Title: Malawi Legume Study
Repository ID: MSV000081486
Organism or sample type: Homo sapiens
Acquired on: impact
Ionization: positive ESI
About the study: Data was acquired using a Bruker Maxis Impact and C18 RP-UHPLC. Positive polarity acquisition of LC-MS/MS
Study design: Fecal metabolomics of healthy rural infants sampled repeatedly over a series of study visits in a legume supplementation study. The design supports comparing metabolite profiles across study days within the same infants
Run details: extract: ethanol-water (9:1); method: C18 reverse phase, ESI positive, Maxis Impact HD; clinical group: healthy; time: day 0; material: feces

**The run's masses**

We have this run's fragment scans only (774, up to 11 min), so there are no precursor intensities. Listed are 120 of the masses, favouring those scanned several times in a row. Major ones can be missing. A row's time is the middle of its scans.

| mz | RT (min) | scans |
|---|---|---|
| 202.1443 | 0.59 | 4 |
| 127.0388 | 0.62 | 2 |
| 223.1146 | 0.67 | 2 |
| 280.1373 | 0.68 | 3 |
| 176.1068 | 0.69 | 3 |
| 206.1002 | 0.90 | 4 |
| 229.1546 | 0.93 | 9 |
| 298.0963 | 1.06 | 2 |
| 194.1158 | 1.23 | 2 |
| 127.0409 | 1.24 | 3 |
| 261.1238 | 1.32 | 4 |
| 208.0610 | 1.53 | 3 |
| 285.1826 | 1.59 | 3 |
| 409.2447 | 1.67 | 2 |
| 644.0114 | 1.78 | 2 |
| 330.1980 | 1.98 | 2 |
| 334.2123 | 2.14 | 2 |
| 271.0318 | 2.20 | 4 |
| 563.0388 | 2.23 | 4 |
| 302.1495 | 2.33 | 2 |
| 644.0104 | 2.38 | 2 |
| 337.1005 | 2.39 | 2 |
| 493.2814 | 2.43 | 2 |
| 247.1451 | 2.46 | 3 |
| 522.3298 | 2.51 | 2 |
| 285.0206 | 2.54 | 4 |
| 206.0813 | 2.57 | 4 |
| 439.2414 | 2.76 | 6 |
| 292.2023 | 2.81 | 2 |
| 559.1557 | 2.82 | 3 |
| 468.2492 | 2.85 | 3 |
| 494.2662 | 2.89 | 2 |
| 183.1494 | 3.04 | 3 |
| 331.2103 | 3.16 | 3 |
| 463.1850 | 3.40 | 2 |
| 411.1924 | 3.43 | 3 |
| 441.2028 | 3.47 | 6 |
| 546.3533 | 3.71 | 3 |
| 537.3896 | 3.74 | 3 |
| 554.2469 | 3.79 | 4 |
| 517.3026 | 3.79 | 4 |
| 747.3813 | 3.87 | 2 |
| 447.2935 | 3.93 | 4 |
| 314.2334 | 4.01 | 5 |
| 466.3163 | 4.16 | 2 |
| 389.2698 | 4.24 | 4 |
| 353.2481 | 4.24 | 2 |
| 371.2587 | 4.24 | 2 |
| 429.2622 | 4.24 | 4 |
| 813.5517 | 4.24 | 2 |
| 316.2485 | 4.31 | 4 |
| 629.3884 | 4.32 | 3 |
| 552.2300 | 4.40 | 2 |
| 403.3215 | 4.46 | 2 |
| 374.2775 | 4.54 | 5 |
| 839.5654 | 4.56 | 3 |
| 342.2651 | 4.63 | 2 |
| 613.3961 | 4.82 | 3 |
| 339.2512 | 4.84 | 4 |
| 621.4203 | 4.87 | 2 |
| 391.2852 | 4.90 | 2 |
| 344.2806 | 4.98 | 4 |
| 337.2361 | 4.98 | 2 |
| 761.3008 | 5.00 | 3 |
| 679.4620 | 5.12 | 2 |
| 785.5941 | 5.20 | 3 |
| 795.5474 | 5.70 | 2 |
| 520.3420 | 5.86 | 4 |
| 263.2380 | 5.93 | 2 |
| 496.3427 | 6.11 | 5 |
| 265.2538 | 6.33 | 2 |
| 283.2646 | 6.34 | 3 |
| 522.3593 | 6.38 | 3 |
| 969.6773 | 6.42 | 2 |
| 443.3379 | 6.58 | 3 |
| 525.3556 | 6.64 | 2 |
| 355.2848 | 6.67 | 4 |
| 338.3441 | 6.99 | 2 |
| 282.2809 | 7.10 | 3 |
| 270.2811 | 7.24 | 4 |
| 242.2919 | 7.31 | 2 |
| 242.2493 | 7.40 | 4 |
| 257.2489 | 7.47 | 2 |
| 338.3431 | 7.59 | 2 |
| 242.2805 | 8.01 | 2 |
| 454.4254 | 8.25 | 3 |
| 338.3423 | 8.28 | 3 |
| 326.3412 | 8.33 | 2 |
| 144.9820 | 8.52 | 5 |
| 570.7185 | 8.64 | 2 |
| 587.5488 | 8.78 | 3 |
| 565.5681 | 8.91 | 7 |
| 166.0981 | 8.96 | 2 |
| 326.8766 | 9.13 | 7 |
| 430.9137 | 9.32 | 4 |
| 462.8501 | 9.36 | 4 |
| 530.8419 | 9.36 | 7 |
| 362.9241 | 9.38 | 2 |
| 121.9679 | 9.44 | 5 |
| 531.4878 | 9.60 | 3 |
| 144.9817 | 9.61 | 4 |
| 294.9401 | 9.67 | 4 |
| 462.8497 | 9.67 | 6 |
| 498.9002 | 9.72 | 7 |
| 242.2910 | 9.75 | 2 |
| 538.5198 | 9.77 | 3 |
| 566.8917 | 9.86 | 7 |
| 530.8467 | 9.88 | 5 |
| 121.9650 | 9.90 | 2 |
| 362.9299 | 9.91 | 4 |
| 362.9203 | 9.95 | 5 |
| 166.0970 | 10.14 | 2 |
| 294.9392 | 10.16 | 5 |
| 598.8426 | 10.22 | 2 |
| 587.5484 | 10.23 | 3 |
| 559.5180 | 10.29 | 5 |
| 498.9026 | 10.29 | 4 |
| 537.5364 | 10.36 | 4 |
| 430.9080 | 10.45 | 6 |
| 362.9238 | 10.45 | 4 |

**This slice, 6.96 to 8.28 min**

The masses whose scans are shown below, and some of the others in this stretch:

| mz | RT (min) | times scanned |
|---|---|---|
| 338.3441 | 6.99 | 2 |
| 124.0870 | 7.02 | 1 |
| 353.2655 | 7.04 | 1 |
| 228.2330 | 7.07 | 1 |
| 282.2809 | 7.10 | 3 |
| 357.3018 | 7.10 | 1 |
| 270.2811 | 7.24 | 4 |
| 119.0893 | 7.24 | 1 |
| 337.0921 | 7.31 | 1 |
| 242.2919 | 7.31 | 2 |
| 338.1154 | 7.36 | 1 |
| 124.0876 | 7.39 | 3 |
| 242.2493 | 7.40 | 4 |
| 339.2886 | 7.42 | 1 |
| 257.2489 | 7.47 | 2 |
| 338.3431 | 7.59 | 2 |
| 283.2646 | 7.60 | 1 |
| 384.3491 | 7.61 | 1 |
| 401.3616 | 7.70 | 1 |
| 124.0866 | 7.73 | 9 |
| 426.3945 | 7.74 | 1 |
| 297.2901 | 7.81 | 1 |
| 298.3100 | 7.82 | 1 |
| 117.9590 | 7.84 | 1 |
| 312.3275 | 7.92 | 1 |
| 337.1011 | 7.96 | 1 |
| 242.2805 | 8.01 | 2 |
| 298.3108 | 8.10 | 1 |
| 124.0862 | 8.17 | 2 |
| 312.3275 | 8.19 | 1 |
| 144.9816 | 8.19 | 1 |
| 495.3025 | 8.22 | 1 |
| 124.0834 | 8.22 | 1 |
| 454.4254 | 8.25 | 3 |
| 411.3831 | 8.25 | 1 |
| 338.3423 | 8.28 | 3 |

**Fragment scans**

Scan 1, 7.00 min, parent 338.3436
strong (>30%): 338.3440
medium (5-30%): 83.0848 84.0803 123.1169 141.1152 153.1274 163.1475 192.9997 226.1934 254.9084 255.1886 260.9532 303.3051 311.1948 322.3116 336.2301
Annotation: Best ion formula, uncertain: C22H44NO+. This scan alone may not settle the call.
Annotated peaks: m/z 338.3440 precursor; m/z 322.3116 C21H40NO+ (loss of CH4); m/z 303.3051 C22H39+ (loss of H2O + NH3); m/z 163.1475 C12H19+; m/z 153.1274 C10H17O+; m/z 123.1169 C9H15+; m/z 84.0803 C5H10N+; m/z 83.0848 C6H11+

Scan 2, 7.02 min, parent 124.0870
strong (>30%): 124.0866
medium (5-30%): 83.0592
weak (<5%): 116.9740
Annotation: Best ion formula, uncertain: C6H10N3+.
Annotated peaks: m/z 124.0866 precursor; m/z 83.0592 C4H7N2+ (loss of C2H3N)

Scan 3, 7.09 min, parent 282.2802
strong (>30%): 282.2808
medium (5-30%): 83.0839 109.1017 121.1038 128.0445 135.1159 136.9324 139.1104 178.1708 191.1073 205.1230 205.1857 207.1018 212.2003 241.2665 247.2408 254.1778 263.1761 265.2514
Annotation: C18H36NO+; most likely C18H35NO as [M+H]+. No structure assigned.

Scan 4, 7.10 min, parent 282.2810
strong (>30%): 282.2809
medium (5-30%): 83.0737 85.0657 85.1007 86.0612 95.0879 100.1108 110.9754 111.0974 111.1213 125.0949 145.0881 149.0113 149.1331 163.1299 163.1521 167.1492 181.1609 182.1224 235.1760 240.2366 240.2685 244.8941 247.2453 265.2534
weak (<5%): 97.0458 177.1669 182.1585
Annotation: The ion is C18H36NO+. This scan alone may not settle the call.

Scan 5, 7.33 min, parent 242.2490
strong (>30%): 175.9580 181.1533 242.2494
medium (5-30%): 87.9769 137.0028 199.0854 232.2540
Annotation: Best ion formula, uncertain: C15H32NO+. This scan alone may not settle the call.

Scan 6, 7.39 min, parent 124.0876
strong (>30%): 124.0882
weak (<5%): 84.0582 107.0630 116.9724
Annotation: Best ion formula, uncertain: C6H10N3+. This scan alone may not settle the call.

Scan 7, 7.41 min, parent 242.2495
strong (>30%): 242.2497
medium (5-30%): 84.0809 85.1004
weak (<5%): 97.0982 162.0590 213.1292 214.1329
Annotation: Best ion formula, uncertain: C15H32NO+. This scan alone may not settle the call.
Annotated peaks: m/z 242.2497 precursor; m/z 85.1004 C6H13+; m/z 84.0809 C5H10N+
Chance of each structure for C15H31NO [M+H]+: octapinol, CCCC(CCC)CC1CCN(CCO)CC1 11%; CCCCCCCCCC1CC(O)CC(C)N1 7%; something else 82%

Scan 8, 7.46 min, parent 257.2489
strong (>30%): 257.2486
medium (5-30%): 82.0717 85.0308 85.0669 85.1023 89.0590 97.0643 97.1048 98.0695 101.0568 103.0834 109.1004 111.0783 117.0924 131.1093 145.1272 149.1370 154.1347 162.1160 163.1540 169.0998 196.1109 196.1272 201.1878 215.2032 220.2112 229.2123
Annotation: C16H33O2+; most likely C16H32O2 as [M+H]+. No structure assigned.

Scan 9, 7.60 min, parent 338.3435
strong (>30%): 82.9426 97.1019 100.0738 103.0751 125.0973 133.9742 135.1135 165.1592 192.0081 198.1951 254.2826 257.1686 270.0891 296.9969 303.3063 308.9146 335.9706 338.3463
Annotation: The ion is C22H44NO+. This scan alone may not settle the call.

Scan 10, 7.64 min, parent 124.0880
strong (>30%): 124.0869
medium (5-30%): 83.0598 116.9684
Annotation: Best ion formula, uncertain: C6H10N3+.
Annotated peaks: m/z 124.0869 precursor; m/z 83.0598 C4H7N2+ (loss of C2H3N)

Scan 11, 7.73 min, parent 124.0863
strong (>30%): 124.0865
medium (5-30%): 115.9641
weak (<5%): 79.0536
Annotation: Best ion formula, uncertain: C6H10N3+. This scan alone may not settle the call.

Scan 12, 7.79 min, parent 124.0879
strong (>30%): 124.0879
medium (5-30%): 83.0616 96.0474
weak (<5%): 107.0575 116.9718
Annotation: Best ion formula, uncertain: C6H10N3+. This scan alone may not settle the call.

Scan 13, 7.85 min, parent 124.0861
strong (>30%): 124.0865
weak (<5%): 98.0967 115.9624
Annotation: Best ion formula, uncertain: C6H10N3+. This scan alone may not settle the call.

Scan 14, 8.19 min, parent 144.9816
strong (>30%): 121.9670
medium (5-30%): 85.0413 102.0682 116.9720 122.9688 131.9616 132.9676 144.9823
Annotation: Likely inorganic or metal-containing ion.

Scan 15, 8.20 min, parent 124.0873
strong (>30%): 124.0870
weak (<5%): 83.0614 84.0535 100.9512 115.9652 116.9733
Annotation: The ion is C6H10N3+.

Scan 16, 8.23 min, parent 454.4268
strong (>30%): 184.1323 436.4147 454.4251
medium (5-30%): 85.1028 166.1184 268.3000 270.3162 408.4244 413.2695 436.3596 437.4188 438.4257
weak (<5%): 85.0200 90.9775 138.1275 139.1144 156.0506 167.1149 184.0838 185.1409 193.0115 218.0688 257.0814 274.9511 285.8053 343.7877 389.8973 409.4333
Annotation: The ion is C28H56NO3+. This scan alone may not settle the call.
Annotated peaks: m/z 454.4251 precursor; m/z 436.4147 C28H54NO2+ (loss of H2O); m/z 270.3162 C18H40N+; m/z 268.3000 C18H38N+; m/z 184.1323 C10H18NO2+

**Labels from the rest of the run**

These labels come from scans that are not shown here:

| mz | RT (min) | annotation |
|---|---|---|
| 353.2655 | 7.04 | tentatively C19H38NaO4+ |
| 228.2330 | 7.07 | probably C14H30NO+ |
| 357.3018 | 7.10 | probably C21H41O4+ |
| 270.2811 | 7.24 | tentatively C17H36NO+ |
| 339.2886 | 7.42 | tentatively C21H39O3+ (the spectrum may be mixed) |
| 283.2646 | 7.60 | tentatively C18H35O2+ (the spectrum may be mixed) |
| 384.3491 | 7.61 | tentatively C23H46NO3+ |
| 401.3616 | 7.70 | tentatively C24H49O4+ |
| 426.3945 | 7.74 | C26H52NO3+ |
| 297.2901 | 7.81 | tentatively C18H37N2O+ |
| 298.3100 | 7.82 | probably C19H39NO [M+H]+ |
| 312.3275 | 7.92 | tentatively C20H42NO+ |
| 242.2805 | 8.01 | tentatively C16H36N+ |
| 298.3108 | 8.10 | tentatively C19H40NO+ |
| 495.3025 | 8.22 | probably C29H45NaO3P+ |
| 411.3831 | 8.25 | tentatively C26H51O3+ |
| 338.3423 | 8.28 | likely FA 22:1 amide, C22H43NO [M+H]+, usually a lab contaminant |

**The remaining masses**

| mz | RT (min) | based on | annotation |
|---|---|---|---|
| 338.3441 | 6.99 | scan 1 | tentatively C22H44NO+ |
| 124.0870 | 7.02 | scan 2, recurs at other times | tentatively C6H10N3+ (perhaps background, or a peak's tail) |
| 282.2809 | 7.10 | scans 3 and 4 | probably C18H35NO [M+H]+ |
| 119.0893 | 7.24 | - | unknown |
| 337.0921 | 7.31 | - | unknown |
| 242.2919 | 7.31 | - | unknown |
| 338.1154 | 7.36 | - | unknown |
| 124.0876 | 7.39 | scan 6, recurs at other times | tentatively C6H10N3+ (perhaps background, or a peak's tail) |
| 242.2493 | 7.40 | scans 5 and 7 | tentatively C15H32NO+ |
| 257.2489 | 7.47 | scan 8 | probably C16H32O2 [M+H]+ |
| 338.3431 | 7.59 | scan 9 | probably C22H44NO+ |
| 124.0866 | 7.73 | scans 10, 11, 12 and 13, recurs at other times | tentatively C6H10N3+ (perhaps background, or a peak's tail) |
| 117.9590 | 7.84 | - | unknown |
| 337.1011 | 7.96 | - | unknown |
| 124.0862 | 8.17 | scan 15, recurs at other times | probably C6H10N3+ (perhaps background, or a peak's tail) |
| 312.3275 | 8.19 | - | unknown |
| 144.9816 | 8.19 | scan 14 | probably an inorganic or metal-containing ion |
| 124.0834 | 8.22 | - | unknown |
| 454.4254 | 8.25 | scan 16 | probably C28H56NO3+ |